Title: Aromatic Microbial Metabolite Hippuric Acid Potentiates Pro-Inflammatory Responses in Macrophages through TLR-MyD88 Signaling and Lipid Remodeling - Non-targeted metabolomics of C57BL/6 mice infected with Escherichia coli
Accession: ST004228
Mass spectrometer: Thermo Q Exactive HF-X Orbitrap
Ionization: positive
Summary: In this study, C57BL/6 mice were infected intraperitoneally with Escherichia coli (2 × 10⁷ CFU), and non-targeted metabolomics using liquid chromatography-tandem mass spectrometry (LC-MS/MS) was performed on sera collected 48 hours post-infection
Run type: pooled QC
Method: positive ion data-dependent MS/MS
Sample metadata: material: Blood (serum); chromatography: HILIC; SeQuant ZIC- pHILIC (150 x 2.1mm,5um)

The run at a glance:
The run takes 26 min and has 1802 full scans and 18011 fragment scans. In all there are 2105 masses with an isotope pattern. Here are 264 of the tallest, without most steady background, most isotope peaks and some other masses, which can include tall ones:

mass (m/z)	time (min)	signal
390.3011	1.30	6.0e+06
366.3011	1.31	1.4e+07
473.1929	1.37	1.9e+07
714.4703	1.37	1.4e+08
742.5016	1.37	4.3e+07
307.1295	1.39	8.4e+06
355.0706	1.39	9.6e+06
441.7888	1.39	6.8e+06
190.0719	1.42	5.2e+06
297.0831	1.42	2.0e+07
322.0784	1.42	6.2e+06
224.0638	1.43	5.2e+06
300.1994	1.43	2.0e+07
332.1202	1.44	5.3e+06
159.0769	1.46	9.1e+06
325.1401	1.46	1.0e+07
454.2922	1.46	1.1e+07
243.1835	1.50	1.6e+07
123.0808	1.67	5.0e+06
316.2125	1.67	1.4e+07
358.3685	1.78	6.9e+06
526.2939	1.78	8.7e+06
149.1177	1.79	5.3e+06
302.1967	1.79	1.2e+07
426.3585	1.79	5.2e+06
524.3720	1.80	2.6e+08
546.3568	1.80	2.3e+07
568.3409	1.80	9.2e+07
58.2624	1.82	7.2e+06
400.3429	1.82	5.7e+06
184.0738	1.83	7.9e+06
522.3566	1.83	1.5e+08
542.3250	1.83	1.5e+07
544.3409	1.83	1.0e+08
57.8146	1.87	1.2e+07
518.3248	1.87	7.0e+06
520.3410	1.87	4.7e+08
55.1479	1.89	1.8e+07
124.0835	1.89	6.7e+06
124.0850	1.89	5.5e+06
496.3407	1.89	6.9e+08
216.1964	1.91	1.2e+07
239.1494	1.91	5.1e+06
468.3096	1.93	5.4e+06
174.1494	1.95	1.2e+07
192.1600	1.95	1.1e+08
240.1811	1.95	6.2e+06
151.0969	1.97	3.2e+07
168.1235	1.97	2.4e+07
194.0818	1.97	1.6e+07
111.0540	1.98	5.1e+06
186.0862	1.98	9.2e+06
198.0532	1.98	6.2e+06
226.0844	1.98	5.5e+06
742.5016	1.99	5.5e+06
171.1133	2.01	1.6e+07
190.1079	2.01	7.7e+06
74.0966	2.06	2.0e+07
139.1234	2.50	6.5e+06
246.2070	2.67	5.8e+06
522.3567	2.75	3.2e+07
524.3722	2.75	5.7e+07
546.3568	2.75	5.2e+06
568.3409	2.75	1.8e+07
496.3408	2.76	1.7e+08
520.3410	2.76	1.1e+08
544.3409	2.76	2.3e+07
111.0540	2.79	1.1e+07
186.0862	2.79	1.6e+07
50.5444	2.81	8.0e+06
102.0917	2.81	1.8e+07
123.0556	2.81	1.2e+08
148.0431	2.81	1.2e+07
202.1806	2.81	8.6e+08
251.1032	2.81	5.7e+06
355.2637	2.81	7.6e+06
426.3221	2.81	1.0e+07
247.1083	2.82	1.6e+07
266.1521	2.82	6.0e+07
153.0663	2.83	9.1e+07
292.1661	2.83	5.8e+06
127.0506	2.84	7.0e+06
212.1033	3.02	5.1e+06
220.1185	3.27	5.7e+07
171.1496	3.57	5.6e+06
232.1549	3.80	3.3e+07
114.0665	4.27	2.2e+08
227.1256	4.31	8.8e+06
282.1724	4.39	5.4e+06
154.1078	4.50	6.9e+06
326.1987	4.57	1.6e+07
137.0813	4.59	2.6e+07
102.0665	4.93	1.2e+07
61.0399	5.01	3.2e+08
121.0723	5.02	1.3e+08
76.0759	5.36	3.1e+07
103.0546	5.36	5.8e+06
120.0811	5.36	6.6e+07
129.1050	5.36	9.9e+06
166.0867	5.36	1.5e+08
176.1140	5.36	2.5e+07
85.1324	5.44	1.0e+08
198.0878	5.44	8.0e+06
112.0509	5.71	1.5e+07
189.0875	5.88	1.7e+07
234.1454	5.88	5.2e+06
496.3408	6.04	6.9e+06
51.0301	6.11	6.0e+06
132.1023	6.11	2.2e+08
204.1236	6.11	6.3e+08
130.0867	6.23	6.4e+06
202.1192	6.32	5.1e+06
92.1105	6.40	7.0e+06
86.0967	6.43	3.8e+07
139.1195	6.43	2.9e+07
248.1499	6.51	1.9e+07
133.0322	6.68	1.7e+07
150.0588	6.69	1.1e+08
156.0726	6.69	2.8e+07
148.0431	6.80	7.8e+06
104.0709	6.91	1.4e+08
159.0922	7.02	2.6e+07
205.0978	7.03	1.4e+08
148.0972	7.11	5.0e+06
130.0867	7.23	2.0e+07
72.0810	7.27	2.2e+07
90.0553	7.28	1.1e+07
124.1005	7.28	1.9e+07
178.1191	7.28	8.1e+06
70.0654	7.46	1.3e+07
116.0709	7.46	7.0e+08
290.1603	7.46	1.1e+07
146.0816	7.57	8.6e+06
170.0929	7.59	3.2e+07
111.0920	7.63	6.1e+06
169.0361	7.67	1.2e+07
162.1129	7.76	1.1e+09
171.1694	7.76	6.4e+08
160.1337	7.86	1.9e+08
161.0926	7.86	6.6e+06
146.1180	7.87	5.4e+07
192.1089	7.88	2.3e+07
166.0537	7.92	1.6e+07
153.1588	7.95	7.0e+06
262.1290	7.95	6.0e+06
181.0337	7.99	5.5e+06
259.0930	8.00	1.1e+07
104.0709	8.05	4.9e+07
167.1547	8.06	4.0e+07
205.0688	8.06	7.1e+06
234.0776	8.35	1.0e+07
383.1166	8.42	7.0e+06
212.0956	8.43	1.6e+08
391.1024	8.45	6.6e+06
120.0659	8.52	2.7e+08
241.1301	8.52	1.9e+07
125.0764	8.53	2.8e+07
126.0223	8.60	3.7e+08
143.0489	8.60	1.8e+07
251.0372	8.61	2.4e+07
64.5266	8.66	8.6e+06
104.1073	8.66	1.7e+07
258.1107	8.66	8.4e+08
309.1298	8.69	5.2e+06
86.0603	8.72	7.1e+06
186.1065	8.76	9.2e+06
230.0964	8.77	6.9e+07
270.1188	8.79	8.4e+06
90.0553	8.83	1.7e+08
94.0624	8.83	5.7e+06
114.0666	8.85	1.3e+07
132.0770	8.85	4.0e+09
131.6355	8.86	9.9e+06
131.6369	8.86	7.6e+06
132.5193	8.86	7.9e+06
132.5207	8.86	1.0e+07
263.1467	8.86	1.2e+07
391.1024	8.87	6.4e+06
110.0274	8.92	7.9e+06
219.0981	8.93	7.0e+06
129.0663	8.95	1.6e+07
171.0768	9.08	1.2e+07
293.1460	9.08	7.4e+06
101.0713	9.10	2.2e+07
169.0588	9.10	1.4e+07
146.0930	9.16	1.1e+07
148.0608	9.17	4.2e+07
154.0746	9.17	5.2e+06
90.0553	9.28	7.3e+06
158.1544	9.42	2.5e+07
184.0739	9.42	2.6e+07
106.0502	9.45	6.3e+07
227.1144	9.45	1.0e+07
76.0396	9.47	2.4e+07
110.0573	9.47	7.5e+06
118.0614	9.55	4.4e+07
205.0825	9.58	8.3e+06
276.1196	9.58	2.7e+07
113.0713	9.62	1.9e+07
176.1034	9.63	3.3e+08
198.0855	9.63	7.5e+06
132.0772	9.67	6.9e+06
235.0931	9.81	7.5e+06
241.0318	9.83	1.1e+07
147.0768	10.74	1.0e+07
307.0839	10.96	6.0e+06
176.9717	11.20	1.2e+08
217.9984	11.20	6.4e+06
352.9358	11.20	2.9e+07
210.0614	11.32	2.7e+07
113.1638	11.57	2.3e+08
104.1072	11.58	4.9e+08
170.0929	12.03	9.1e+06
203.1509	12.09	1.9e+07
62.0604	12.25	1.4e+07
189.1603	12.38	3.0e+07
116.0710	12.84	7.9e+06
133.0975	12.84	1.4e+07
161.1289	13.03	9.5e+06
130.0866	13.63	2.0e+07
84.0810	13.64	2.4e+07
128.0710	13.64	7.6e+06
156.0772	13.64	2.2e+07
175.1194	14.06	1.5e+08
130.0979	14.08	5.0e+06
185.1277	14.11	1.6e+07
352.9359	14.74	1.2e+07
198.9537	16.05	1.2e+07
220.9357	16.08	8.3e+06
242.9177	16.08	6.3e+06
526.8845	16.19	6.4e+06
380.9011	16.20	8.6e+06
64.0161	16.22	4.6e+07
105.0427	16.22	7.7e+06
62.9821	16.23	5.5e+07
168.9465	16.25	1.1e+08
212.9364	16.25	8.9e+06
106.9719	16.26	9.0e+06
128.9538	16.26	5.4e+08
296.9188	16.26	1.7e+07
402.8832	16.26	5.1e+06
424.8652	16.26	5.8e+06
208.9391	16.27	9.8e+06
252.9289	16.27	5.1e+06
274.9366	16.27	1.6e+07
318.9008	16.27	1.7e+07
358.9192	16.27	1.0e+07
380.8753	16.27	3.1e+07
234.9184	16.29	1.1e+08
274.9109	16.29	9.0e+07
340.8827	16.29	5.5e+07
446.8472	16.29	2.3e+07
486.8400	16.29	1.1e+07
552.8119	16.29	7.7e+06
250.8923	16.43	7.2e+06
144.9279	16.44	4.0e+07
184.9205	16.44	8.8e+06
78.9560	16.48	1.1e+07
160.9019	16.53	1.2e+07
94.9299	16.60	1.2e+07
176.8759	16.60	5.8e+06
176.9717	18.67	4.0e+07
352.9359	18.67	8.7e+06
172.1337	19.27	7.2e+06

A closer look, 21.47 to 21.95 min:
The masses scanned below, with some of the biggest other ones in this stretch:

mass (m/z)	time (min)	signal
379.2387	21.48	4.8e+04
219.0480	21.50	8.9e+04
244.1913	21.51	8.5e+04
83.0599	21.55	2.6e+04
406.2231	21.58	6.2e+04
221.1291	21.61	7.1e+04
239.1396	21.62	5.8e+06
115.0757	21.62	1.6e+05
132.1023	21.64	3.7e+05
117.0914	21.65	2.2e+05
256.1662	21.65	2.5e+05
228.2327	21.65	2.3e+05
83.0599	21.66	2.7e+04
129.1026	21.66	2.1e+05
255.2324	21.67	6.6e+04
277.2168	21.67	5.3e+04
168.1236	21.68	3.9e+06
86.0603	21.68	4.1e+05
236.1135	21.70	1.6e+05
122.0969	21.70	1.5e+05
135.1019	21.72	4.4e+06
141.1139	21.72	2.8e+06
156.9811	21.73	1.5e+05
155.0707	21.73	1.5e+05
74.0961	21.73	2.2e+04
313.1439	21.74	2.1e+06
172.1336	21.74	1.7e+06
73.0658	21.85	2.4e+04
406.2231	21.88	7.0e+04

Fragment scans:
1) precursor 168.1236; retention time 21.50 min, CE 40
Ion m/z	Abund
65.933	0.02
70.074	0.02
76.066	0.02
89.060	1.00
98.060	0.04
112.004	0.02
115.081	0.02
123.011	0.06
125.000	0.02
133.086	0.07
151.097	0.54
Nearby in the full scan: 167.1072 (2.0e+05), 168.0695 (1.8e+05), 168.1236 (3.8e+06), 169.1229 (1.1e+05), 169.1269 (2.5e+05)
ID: [M+NH4]+ of C6H14O4; a weak lead is Triethylene glycol, OCCOCCOCCO or something close to it. Estimated probability 0.52.
Structure candidates for C6H14O4 [M+NH4]+, most likely first:
Triethylene glycol, OCCOCCOCCO: 49%
none of these: 51%
Fragment ions:
151.097 = C6H15O4+ (loss of NH3)
133.086 = C6H13O3+ (loss of H2O + NH3)
89.060 = C4H9O2+

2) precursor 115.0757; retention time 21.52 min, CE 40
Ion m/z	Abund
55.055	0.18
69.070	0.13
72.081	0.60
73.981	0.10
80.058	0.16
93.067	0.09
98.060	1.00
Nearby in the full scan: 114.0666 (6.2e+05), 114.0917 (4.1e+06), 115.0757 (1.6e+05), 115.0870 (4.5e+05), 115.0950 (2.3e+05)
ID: C6H11O2+; most likely C6H10O2 as [M+H]+. No structure assigned. The spectrum may be mixed.

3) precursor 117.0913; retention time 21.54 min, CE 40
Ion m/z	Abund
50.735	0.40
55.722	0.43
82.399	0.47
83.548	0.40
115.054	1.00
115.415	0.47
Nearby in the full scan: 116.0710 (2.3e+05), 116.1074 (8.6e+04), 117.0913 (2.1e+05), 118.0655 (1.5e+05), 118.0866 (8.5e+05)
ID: Ion formula C6H13O2+; adduct and structure open. This scan alone may not settle the call. Much of the strong signal is not assigned to this ion.

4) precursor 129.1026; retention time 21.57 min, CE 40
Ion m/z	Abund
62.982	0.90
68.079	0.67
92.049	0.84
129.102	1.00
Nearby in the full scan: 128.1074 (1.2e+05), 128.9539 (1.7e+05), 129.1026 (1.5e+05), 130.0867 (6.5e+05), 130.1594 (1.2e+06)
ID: C6H13N2O+; most likely C6H12N2O as [M+H]+. No structure assigned. The spectrum may be mixed.

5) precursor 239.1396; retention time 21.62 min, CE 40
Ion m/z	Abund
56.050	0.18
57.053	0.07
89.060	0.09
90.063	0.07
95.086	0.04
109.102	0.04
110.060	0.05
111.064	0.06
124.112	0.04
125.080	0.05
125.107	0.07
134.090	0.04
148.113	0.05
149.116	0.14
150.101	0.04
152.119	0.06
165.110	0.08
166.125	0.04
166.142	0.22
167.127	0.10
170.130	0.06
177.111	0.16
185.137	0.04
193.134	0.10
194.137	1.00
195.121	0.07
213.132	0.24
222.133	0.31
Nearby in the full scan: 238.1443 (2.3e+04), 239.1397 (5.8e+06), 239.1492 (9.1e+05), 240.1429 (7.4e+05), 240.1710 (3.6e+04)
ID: Ion formula probably C12H19N2O3+. Another ion of the same compound would help confirm this. Much of the strong signal is not assigned to this ion.

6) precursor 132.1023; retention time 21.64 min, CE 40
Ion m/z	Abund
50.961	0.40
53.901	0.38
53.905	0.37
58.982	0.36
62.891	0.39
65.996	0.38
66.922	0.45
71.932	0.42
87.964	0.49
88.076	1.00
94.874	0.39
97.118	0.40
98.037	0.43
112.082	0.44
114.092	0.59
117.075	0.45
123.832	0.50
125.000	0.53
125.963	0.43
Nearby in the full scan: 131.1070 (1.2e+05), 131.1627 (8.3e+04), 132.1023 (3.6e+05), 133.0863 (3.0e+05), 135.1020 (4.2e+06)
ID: C6H14NO2+; most likely C6H13NO2 as [M+H]+. No structure assigned. Much of the strong signal is not assigned to this ion.

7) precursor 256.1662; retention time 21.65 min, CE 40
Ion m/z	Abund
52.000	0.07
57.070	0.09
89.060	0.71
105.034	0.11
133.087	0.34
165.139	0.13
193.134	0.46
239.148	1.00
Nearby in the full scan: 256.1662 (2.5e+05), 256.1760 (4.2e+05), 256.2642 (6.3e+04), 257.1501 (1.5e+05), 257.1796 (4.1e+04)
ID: Ion formula probably C12H22N3O3+. Another ion of the same compound would help confirm this. Estimated probability 0.67. The spectrum may be mixed.
Fragment ions:
193.134 = C11H17N2O+ (loss of CH5NO2)
165.139 = C10H17N2+ (loss of C2H5NO3)
105.034 = C7H5O+
57.070 = C4H9+ (loss of C8H13N3O3)

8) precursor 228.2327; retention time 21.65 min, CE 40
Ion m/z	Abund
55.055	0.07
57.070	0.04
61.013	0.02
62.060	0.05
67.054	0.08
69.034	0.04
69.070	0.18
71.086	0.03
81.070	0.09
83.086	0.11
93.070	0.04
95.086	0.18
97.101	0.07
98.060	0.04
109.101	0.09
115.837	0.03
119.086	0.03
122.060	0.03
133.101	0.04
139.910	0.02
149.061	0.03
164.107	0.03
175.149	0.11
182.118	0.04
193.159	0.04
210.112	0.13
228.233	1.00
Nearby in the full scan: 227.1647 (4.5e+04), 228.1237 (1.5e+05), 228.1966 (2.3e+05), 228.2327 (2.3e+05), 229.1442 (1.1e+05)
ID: C14H30NO+; most likely C14H29NO as [M+H]+. No structure assigned. Estimated probability 0.80. The spectrum may be mixed.
Fragment ions:
228.233 = precursor
109.101 = C8H13+
97.101 = C7H13+ (loss of C7H17NO)
95.086 = C7H11+
93.070 = C7H9+
83.086 = C6H11+ (loss of C8H19NO)
81.070 = C6H9+
71.086 = C5H11+ (loss of C9H19NO)
69.070 = C5H9+ (loss of C9H21NO)
69.034 = C4H5O+
67.054 = C5H7+
62.060 = C2H8NO+ (loss of C12H22)
57.070 = C4H9+ (loss of C10H21NO)
55.055 = C4H7+ (loss of C10H23NO)

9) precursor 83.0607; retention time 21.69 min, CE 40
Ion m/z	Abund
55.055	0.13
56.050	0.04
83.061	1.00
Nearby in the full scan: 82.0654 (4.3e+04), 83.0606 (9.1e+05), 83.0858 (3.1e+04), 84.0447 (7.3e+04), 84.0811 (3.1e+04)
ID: C4H7N2+; most likely C4H6N2 as [M+H]+. No structure assigned.

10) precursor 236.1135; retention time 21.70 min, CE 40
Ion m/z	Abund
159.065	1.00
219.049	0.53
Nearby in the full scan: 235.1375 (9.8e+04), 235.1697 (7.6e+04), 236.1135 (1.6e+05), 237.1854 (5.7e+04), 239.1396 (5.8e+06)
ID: Ion formula C9H18NO6+; adduct and structure open. This scan alone may not settle the call. Estimated probability 0.90.
Structure candidates for C9H14O6 [M+NH4]+, most likely first:
triacetin, CC(=O)OCC(COC(C)=O)OC(C)=O: 34%
none of these: 66%
Fragment ions:
159.065 = C7H11O4+ (loss of C2H7NO2)

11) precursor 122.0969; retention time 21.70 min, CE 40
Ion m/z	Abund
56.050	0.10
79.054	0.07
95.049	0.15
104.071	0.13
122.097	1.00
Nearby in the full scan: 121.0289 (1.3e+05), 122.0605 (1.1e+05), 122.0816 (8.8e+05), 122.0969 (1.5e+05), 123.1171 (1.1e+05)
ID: Ion formula probably C8H12N+. The spectrum may be mixed.

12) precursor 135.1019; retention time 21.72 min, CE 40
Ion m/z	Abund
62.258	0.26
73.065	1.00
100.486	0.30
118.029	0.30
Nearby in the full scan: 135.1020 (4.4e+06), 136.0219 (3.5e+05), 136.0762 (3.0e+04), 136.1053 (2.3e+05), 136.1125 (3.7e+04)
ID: C6H15O3+; most likely C6H14O3 as [M+H]+. No structure assigned. This scan alone may not settle the call. Estimated probability 0.73.
Structure candidates for C6H14O3 [M+H]+, most likely first:
2-(2-Ethoxyethoxy)ethanol, CCOCCOCCO: 31%
none of these: 69%
Fragment ions:
73.065 = C4H9O+ (loss of C2H6O2)

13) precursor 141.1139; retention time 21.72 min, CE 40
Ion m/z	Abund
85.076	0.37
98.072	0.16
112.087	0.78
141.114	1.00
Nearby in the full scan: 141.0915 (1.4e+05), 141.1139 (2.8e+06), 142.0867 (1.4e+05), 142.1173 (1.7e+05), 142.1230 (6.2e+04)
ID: [M+H]+ of C6H12N4; a weak lead is Methenamine, C1N2CN3CN1CN(C2)C3 or something close to it. Estimated probability 0.63.
Structure candidates for C6H12N4 [M+H]+, most likely first:
Methenamine, C1N2CN3CN1CN(C2)C3: 30%
1,3,5-triazatricyclo[3.3.1.03,7]nonan-7-amine, NC12CN3CN(CN1C3)C2: 5%
1,2,3,4,5,6,7,8-octahydropyrazino[2,3-b]pyrazine, C1CNC2=C(N1)NCCN2: 5%
none of these: 60%
Fragment ions:
141.114 = precursor
112.087 = C5H10N3+ (loss of CH3N)
98.072 = C4H8N3+ (loss of C2H5N)
85.076 = C4H9N2+ (loss of C2H4N2)

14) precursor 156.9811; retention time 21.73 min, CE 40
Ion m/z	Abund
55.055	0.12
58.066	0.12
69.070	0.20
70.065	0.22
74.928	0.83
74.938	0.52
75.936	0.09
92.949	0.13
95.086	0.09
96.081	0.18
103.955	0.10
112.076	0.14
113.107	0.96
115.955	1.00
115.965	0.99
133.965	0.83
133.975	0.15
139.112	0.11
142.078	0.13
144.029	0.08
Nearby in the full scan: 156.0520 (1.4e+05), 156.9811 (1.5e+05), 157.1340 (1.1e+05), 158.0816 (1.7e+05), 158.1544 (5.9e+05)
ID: Unassigned. The spectrum may be mixed.

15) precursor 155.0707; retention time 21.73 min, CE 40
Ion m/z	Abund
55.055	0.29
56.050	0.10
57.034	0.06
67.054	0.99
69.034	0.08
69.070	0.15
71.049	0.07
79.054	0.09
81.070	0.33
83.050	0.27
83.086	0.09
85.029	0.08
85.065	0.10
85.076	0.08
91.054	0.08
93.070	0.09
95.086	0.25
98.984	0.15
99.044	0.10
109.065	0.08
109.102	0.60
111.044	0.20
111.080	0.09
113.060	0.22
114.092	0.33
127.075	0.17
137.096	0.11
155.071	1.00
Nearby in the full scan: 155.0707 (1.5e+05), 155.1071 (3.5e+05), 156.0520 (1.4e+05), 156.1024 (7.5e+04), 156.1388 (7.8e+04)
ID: C8H11O3+; most likely C8H10O3 as [M+H]+. No structure assigned. Estimated probability 0.70. The spectrum may be mixed.
Fragment ions:
155.071 = precursor
127.075 = C7H11O2+ (loss of CO)
113.060 = C6H9O2+ (loss of C2H2O)
111.080 = C7H11O+ (loss of CO2)
111.044 = C6H7O2+ (loss of C2H4O)
109.065 = C7H9O+ (loss of CH2O2)
99.044 = C5H7O2+ (loss of C3H4O)
93.070 = C7H9+ (loss of CH2O3)
91.054 = C7H7+ (loss of CH2O2 + H2O)
85.065 = C5H9O+ (loss of C3H2O2)
85.029 = C4H5O2+ (loss of C4H6O)
83.086 = C6H11+ (loss of C2O3)
83.050 = C5H7O+ (loss of C3H4O2)
81.070 = C6H9+ (loss of C2H2O3)
79.054 = C6H7+ (loss of C2H4O3)
71.049 = C4H7O+ (loss of C4H4O2)
69.070 = C5H9+ (loss of C3H2O3)
69.034 = C4H5O+ (loss of C4H6O2)
67.054 = C5H7+ (loss of C3H4O3)
57.034 = C3H5O+ (loss of C5H6O2)
55.055 = C4H7+ (loss of C4H4O3)

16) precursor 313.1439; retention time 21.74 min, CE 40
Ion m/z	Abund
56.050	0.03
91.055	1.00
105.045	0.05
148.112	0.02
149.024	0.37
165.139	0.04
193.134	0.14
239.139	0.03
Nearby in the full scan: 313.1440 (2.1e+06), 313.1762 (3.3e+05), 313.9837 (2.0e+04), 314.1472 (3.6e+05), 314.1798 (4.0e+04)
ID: Likely Benzyl butyl phthalate, CCCCOC(=O)c1ccccc1C(=O)OCc1ccccc1 or a close isomer (C19H20O4, [M+H]+). Estimated probability 0.85.
Fragment ions:
149.024 = C8H5O3+ (loss of C11H16O)
91.055 = C7H7+

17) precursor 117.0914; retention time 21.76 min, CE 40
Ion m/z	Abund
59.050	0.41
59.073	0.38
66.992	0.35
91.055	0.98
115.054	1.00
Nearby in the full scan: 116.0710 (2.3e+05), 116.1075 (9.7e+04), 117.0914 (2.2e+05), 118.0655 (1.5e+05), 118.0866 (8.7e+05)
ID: Ion formula probably C6H13O2+. Possibly formed in the source.

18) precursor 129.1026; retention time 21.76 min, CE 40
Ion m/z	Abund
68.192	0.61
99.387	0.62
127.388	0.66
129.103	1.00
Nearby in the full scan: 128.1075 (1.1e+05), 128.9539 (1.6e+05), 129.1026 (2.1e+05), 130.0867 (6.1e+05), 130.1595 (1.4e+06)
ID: Ion formula probably C6H13N2O+. This scan alone may not settle the call. The spectrum may be mixed.

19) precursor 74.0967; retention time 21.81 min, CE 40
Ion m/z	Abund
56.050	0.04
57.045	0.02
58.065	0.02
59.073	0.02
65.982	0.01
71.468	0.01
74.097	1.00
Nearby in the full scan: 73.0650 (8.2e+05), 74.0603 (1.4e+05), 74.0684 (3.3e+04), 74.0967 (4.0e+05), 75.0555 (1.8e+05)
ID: C4H12N+; most likely C4H11N as [M+H]+. No structure assigned.

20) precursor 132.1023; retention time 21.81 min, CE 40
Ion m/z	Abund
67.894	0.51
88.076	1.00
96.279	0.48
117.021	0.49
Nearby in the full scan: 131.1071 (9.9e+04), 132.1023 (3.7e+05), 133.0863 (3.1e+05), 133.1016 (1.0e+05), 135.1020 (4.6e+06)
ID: Ion formula C6H14NO2+; adduct and structure open. Much of the strong signal is not assigned to this ion.

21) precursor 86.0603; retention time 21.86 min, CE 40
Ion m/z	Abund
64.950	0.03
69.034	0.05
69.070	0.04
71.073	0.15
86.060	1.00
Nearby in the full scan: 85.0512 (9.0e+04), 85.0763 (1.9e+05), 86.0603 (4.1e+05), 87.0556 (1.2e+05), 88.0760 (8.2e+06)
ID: Ion formula probably C4H8NO+.

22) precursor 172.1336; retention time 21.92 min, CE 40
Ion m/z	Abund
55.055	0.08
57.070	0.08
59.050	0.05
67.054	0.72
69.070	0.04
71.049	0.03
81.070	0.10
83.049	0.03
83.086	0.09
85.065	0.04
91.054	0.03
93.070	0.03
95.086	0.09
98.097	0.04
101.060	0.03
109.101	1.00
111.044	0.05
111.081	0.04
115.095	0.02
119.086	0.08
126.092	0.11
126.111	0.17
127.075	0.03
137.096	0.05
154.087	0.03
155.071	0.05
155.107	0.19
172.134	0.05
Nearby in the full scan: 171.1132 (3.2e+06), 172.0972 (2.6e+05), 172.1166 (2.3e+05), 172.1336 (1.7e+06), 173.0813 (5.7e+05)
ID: Ion formula C9H18NO2+; adduct and structure open. Estimated probability 1.00.
Fragment ions:
172.134 = precursor
155.107 = C9H15O2+ (loss of NH3)
137.096 = C9H13O+ (loss of H2O + NH3)
119.086 = C9H11+ (loss of 2 H2O + NH3)
111.081 = C7H11O+ (loss of C2H7NO)
109.101 = C8H13+ (loss of CH5NO2)
95.086 = C7H11+ (loss of C2H7NO2)
83.086 = C6H11+ (loss of C3H7NO2)
81.070 = C6H9+ (loss of C3H9NO2)
69.070 = C5H9+ (loss of C4H9NO2)
67.054 = C5H7+ (loss of C4H11NO2)
59.050 = C3H7O+ (loss of C6H11NO)
57.070 = C4H9+ (loss of C5H9NO2)
55.055 = C4H7+ (loss of C5H11NO2)

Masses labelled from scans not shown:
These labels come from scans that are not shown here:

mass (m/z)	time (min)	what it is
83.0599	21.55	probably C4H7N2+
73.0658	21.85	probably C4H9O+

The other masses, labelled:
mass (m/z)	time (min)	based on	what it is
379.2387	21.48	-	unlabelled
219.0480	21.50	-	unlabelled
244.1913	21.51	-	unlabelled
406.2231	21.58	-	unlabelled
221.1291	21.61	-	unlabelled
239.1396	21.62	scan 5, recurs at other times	tentatively C12H19N2O3+ (the spectrum may be mixed) (perhaps background, or a peak's tail)
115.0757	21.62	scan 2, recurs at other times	probably C6H10O2 [M+H]+ (the spectrum may be mixed) (perhaps background, or a peak's tail)
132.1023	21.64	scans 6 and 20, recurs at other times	probably C6H13NO2 [M+H]+ (the spectrum may be mixed) (perhaps background, or a peak's tail)
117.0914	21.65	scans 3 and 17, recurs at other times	probably C6H13O2+ (the spectrum may be mixed) (perhaps background, or a peak's tail)
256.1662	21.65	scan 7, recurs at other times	tentatively C12H22N3O3+ (the spectrum may be mixed) (perhaps background, or a peak's tail)
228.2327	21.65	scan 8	probably C14H29NO [M+H]+ (the spectrum may be mixed)
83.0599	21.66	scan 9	probably C4H6N2 [M+H]+
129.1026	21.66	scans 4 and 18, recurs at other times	probably C6H12N2O [M+H]+ (the spectrum may be mixed) (perhaps background, or a peak's tail)
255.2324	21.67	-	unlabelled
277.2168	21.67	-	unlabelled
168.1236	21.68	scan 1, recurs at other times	tentatively Triethylene glycol or an isomer, C6H14O4 [M+NH4]+, usually a lab contaminant (perhaps background, or a peak's tail)
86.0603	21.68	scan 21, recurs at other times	tentatively C4H8NO+ (perhaps background, or a peak's tail)
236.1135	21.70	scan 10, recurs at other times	probably C9H18NO6+ (perhaps background, or a peak's tail)
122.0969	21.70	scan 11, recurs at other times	tentatively C8H12N+ (the spectrum may be mixed) (perhaps background, or a peak's tail)
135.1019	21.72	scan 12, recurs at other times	probably C6H14O3 [M+H]+ (perhaps background, or a peak's tail)
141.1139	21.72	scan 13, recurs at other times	tentatively Methenamine or an isomer, C6H12N4 [M+H]+, usually a lab contaminant (perhaps background, or a peak's tail)
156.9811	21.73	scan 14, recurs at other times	unlabelled (perhaps background, or a peak's tail)
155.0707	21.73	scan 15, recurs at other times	probably C8H10O3 [M+H]+ (the spectrum may be mixed) (perhaps background, or a peak's tail)
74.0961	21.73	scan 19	probably C4H11N [M+H]+
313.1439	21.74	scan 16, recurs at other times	likely Benzyl butyl phthalate or an isomer, C19H20O4 [M+H]+, usually a lab contaminant (perhaps background, or a peak's tail)
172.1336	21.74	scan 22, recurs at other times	C9H18NO2+ (perhaps background, or a peak's tail)
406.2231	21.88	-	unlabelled